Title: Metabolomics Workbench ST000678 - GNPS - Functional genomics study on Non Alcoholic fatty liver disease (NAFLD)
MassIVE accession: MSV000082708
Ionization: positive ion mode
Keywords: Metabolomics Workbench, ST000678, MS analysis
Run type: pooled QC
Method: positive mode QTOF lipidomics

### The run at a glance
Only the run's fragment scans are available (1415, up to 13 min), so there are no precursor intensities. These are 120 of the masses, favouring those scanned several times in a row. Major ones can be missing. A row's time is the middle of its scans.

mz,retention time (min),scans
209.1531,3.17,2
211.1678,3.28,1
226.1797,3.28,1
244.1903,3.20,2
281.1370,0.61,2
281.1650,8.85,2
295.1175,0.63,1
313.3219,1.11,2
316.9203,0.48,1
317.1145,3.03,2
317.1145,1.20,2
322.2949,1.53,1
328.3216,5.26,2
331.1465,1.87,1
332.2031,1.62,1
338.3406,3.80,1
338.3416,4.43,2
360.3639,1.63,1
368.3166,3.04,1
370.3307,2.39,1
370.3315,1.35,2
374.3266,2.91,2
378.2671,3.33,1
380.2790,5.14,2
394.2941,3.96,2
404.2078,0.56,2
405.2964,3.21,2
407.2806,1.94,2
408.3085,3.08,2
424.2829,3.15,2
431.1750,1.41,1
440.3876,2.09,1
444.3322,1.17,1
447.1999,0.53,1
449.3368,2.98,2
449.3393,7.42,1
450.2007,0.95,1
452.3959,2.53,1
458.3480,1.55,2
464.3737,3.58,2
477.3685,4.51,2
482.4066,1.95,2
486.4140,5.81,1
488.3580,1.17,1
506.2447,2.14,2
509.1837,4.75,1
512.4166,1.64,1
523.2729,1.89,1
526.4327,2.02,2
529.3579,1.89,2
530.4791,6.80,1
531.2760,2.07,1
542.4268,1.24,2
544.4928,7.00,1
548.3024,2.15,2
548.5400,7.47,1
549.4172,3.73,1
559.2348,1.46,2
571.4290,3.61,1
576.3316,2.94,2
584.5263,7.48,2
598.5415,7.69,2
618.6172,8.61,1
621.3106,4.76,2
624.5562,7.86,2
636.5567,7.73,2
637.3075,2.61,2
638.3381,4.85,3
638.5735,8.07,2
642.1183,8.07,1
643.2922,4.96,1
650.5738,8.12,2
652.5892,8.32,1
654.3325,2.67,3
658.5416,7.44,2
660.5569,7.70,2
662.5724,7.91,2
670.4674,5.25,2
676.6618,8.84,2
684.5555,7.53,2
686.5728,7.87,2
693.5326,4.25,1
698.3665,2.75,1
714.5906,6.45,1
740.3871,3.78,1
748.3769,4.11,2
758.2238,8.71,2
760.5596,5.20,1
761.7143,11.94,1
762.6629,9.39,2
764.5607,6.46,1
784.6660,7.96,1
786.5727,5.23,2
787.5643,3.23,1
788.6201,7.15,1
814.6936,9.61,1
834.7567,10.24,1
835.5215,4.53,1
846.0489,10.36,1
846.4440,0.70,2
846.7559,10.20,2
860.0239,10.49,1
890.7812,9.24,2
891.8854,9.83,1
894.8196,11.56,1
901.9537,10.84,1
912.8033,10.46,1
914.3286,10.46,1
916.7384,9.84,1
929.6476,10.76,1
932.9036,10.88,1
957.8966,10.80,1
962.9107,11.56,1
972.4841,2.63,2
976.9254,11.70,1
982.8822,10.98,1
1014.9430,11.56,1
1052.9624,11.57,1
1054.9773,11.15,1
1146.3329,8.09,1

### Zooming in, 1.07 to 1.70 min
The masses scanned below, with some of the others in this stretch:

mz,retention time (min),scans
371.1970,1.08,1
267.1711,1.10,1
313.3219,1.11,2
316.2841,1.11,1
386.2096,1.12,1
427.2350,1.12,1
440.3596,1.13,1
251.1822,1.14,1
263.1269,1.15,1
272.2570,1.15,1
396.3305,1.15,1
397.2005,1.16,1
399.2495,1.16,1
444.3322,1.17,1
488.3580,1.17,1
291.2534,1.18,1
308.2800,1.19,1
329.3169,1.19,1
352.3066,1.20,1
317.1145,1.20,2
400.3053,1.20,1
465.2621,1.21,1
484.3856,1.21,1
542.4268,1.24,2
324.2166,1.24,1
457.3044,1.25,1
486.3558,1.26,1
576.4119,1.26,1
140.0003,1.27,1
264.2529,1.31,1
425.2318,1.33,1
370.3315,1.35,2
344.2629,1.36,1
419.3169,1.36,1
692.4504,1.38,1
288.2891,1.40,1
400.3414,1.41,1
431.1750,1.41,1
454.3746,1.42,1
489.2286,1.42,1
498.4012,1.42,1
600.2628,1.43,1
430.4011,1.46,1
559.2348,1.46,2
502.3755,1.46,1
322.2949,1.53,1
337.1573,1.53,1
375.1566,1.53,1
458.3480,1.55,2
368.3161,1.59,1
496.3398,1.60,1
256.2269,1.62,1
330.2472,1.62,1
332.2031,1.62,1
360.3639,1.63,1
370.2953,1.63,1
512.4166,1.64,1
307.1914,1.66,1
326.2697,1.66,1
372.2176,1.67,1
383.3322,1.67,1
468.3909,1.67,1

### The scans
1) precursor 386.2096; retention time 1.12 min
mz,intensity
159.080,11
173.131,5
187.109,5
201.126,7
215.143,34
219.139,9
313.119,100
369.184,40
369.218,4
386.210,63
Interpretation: Tentative formulas, best first: C19H33NO5P+, score 0.78; C24H29NNaO2+, score 0.20. Under C19H33NO5P+: fragments: 369.184 C19H30O5P+, 313.119 C15H22O5P+, 219.139 C14H19O2+, 215.143 C15H19O+, 201.126 C14H17O+, 159.080 C11H11O+.

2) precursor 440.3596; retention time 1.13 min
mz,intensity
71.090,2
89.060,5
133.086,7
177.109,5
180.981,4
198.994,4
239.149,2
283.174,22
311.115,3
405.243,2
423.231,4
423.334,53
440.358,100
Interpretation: Tentatively CCCCCCCCCCOCCOCCOCCOCCOCCOCCO or a related isomer (C22H46O7, [M+NH4]+). Likely class: Organooxygen compounds.
Peak assignments:
- m/z 440.358 C22H50NO7+ precursor
- m/z 423.334 C22H47O7+ (NH3 lost)
- m/z 283.174 C12H27O7+
- m/z 133.086 C6H13O3+
- m/z 89.060 C4H9O2+

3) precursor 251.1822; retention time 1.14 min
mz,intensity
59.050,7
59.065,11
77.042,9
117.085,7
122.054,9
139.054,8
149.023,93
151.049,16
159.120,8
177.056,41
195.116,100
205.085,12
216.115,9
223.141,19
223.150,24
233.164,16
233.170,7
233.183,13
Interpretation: Precursor loses C2H4 to 223.150.

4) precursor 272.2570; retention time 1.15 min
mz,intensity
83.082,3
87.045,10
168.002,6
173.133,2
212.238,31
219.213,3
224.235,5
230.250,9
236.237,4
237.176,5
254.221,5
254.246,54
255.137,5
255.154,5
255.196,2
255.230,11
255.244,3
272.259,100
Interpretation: Ion C16H34NO2+, likely [M+H]+ of C16H33NO2; structure open. A better scan would help confirm this.
Peak assignments:
- m/z 272.259 C16H34NO2+ precursor
- m/z 254.246 C16H32NO+ (H2O lost)
- m/z 236.237 C16H30N+ (2 H2O lost)
- m/z 212.238 C14H30N+ (C2H4O2 lost)

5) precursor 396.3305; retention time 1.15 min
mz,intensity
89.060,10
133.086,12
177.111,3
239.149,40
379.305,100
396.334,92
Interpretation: Tentatively 2-[2-[2-[2-(2-decoxyethoxy)ethoxy]ethoxy]ethoxy]ethanol, CCCCCCCCCCOCCOCCOCCOCCOCCO or a related isomer (C20H42O6, [M+NH4]+). Likely class: Organooxygen compounds.
Peak assignments:
- m/z 396.334 C20H46NO6+ precursor
- m/z 379.305 C20H43O6+ (NH3 lost)
- m/z 239.149 C10H23O6+
- m/z 133.086 C6H13O3+
- m/z 89.060 C4H9O2+
Possible structures for C20H42O6 [M+NH4]+ (probability):
- 2-[2-[2-[2-(2-decoxyethoxy)ethoxy]ethoxy]ethoxy]ethanol, CCCCCCCCCCOCCOCCOCCOCCOCCO, p=0.35
- CC(C)CCCCCCCOCCOCCOCCOCCOCCO, p=0.11
- CCCCCCC(C)CCOCCOCCOCCOCCOCCO, p=0.05
- CCCCC(C)CCCCOCCOCCOCCOCCOCCO, p=0.05
- CCCCCCCC(C)COCCOCCOCCOCCOCCO, p=0.05
- none of these, p=0.39

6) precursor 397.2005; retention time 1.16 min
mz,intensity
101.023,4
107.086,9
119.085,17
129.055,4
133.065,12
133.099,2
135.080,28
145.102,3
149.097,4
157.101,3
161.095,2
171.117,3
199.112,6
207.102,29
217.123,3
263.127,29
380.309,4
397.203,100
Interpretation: Ion formula probably C24H29O5+.
Peak assignments:
- m/z 397.203 C24H29O5+ precursor
- m/z 263.127 C15H19O4+
- m/z 217.123 C14H17O2+
- m/z 207.102 C12H15O3+
- m/z 199.112 C14H15O+
- m/z 171.117 C13H15+
- m/z 161.095 C11H13O+
- m/z 157.101 C12H13+
- m/z 145.102 C11H13+
- m/z 135.080 C9H11O+
- m/z 133.065 C9H9O+
- m/z 129.055 C6H9O3+
- m/z 119.085 C9H11+
- m/z 107.086 C8H11+
- m/z 101.023 C4H5O3+
Possible structures for C24H30O6 [M+H-H2O]+ (probability):
- Dimethyldibenzylidene sorbitol, Cc1ccc(C2OC3COC(c4ccc(C)c(C)c4)OC3C(C(O)CO)O2)cc1C, p=0.10
- Cc1cc(C)cc(C2OC3COC(c4cc(C)cc(C)c4)OC3C(C(O)CO)O2)c1, p=0.03
- none of these, p=0.87

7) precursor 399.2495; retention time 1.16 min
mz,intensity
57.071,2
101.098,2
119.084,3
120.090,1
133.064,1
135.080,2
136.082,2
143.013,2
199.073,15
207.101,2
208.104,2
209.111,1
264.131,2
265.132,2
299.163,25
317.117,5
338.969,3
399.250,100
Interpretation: Tentatively Tri(butoxyethyl)phosphate, CCCCOCCOP(=O)(OCCOCCCC)OCCOCCCC (C18H39O7P, [M+H]+). Likely class: Organic phosphoric acids and derivatives.
Peak assignments:
- m/z 399.250 C18H40O7P+ precursor
- m/z 299.163 C12H28O6P+
- m/z 207.101 C12H15O3+
- m/z 199.073 C6H16O5P+
- m/z 135.080 C9H11O+
- m/z 133.064 C9H9O+
Possible structures for C18H39O7P [M+H]+ (probability):
- Tri(butoxyethyl)phosphate, CCCCOCCOP(=O)(OCCOCCCC)OCCOCCCC, p=0.70
- tris[1-(2-methylpropoxy)ethyl] phosphate, CC(C)COC(C)OP(=O)(OC(C)OCC(C)C)OC(C)OCC(C)C, p=0.04
- none of these, p=0.26

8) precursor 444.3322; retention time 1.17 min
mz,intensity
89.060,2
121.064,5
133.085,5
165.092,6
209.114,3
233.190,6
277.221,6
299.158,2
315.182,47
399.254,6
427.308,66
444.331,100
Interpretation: The ion is C24H46NO6+. A better scan would help confirm this.

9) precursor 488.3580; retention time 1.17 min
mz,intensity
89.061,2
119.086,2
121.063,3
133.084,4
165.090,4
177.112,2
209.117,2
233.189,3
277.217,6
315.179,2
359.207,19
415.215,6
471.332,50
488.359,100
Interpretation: Likely CC(C)(C)CC(C)(C)c1ccc(OCCOCCOCCOCCOCCOCCO)cc1 (C26H46O7, [M+NH4]+). Likely class: Benzene and substituted derivatives.
Peak assignments:
- m/z 488.359 C26H50NO7+ precursor
- m/z 471.332 C26H47O7+ (NH3 lost)
- m/z 359.207 C18H31O7+ from *c1ccc(OCCOCCOCCOCCOCCOCCO)cc1
- m/z 233.189 C16H25O+ from *CCOc1ccc(C(C)(C)CC(C)(C)C)cc1
- m/z 119.086 C9H11+
Possible structures for C26H46O7 [M+NH4]+ (probability):
- CC(C)(C)CC(C)(C)c1ccc(OCCOCCOCCOCCOCCOCCO)cc1, p=0.77
- none of these, p=0.23

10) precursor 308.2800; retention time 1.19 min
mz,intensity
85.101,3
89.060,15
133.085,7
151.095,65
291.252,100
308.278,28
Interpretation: Ion formula probably C16H38NO4+.
Peak assignments:
- m/z 308.278 C16H38NO4+ precursor
- m/z 291.252 C16H35O4+ (NH3 lost)
Possible structures for C16H34O4 [M+NH4]+ (probability):
- 2-[2-(2-decoxyethoxy)ethoxy]ethanol, CCCCCCCCCCOCCOCCOCCO, p=0.20
- 2-[2-[2-(3-methylnonoxy)ethoxy]ethoxy]ethanol, CCCCCCC(C)CCOCCOCCOCCO, p=0.04
- 2-[2-[2-(8-methylnonoxy)ethoxy]ethoxy]ethanol, CC(C)CCCCCCCOCCOCCOCCO, p=0.04
- 2-[2-[2-(2-methylnonoxy)ethoxy]ethoxy]ethanol, CCCCCCCC(C)COCCOCCOCCO, p=0.03
- none of these, p=0.69

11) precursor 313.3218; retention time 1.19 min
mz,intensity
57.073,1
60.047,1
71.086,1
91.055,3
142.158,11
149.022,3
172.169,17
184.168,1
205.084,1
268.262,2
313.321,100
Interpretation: Ion C19H41N2O+, likely [M+H]+ of C19H40N2O; structure open. Likely class: Carboxylic acids and derivatives.
Peak assignments:
- m/z 313.321 C19H41N2O+ precursor
- m/z 268.262 C17H34NO+ (C2H7N lost)
- m/z 184.168 C11H22NO+
- m/z 172.169 C10H22NO+
- m/z 142.158 C9H20N+

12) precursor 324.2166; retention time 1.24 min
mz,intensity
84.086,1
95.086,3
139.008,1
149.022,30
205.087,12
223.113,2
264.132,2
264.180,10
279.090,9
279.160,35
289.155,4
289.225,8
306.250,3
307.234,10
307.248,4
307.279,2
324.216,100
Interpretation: Ion formula probably C18H30NO4+. A better scan would help confirm this.

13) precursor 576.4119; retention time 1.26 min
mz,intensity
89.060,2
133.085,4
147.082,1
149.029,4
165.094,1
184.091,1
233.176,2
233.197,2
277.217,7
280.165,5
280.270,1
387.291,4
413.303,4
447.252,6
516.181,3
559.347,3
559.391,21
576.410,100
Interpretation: Ion formula probably C30H58NO9+. The call may need more than this one scan.

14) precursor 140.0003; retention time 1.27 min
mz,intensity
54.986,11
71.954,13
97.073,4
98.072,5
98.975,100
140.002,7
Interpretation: Likely inorganic or metal-containing ion.

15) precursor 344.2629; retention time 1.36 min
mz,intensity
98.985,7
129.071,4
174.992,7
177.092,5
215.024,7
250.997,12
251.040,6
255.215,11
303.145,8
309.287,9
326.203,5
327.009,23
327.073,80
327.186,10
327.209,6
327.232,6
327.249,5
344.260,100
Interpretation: Ion formula probably C19H38NO2S+.

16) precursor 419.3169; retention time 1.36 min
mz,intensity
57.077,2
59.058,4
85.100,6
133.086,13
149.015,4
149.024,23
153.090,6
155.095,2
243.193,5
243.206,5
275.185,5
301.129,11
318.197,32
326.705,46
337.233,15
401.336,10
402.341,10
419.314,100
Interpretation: By mass alone: 133.086 C6H13O3+, 85.100 C6H13+. Possible markers: 133.086 (polyethylene glycol unit).

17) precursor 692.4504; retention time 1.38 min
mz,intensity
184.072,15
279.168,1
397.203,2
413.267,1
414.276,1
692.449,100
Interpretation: Probably PS 29:1, C35H66NO10P, as [M+H]+.
Peak assignments:
- m/z 692.449 C35H67NO10P+ precursor
- m/z 414.276 C22H41NO4P+
- m/z 184.072 C5H15NO4P+

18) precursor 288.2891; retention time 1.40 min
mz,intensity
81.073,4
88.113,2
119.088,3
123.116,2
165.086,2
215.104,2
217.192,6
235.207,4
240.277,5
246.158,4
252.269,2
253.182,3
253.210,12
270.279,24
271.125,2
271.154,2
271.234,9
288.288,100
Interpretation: Ion formula probably C17H38NO2+.

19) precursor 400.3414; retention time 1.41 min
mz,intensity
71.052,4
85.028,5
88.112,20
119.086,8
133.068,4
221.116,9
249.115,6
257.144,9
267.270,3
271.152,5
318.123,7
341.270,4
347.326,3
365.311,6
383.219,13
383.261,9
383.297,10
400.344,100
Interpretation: Ion formula probably C23H46NO4+.

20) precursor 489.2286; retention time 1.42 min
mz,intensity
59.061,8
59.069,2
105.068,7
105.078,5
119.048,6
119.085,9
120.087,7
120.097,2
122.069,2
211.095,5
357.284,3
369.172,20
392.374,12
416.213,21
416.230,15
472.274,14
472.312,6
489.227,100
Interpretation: By mass alone: 119.085 C9H11+, 59.061 C2H7N2+.

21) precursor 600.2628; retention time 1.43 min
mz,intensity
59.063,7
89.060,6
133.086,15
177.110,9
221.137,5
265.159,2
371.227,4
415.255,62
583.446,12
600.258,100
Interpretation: Tentative formulas, best first: C23H42N3O15+, score 0.16. By mass alone: 89.060 C4H9O2+.

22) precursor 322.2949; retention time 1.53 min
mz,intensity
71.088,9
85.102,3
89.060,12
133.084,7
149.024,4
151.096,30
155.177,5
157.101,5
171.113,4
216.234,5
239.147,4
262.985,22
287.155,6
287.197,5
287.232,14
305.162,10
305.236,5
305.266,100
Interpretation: Ion formula probably C17H40NO4+. A better scan would help confirm this.

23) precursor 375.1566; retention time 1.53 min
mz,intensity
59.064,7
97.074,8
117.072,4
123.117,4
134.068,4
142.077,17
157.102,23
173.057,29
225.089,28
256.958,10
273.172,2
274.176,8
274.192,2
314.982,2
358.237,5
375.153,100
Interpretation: By mass alone: 157.102 C12H13+, 123.117 C9H15+.

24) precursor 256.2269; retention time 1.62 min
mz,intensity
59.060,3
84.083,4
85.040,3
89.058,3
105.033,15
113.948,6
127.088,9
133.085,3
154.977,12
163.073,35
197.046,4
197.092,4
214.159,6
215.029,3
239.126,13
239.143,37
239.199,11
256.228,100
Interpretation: Precursor loses NH3 to 239.199.

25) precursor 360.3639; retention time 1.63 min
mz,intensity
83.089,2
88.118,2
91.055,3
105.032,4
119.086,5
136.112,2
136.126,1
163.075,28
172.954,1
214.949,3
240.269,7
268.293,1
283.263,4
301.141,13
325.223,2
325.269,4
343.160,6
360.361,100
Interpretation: Ion formula probably C25H46N+.

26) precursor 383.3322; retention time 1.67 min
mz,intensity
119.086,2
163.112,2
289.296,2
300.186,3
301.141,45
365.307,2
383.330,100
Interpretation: Ion formula probably C27H43O+. The call may need more than this one scan.

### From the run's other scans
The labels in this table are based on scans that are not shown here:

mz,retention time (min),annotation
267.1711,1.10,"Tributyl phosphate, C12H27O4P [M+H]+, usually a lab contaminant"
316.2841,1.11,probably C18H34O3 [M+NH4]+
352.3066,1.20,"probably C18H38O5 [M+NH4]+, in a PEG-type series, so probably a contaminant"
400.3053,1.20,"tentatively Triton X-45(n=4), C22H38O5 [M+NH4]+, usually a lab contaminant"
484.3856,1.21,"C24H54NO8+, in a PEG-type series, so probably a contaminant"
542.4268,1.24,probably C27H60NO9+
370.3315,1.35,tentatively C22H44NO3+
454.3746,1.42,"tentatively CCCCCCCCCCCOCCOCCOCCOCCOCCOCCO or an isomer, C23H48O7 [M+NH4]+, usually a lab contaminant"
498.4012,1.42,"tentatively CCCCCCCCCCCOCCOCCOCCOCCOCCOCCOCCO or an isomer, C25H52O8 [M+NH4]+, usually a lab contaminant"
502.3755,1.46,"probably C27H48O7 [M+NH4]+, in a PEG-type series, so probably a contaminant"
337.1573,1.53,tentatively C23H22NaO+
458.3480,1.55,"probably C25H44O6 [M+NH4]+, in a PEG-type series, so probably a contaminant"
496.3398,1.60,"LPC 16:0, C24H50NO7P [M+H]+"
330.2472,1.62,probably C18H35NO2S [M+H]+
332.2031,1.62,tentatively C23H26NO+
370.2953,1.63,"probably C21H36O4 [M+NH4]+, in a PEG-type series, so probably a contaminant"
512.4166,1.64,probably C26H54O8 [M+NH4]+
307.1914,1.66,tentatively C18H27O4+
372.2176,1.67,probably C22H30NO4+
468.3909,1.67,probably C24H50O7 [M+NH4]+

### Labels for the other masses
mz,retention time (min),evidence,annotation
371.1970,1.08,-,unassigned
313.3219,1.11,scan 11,probably C19H40N2O [M+H]+
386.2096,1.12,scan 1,unassigned
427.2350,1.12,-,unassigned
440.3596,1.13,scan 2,"tentatively CCCCCCCCCCOCCOCCOCCOCCOCCOCCO or an isomer, C22H46O7 [M+NH4]+, usually a lab contaminant"
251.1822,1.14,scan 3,unassigned
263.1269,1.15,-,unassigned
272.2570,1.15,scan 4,probably C16H33NO2 [M+H]+
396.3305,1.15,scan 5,"tentatively 2-[2-[2-[2-(2-decoxyethoxy)ethoxy]ethoxy]ethoxy]ethanol or an isomer, C20H42O6 [M+NH4]+, usually a lab contaminant"
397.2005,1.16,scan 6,tentatively C24H29O5+
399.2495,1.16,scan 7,"tentatively Tri(butoxyethyl)phosphate, C18H39O7P [M+H]+, usually a lab contaminant"
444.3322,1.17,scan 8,probably C24H46NO6+
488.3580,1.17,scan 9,"likely CC(C)(C)CC(C)(C)c1ccc(OCCOCCOCCOCCOCCOCCO)cc1, C26H46O7 [M+NH4]+, usually a lab contaminant"
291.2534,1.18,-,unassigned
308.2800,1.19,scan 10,"tentatively C16H38NO4+, in a PEG-type series, so probably a contaminant"
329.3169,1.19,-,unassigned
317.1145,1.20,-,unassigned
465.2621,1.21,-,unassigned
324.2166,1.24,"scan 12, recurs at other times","tentatively C18H30NO4+ (perhaps background, or a peak's tail)"
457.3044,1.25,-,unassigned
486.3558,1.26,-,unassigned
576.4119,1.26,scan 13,tentatively C30H58NO9+
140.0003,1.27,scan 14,probably an inorganic or metal-containing ion
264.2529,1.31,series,"likely an ethoxylated polymer, in a series with steps of C2H4O"
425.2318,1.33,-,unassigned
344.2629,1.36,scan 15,tentatively C19H38NO2S+
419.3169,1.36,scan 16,unassigned
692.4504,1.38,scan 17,"likely PS 29:1, C35H66NO10P [M+H]+"
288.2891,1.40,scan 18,tentatively C17H38NO2+
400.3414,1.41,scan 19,tentatively C23H46NO4+
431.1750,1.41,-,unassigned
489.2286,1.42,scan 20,unassigned
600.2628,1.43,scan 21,unassigned
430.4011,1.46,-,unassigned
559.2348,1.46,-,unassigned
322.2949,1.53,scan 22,tentatively C17H40NO4+
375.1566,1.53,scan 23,unassigned
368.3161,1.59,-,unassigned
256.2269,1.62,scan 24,unassigned
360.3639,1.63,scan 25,tentatively C25H46N+
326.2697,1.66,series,"likely an ethoxylated polymer, in a series with steps of C2H4O"
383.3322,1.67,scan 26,tentatively C27H43O+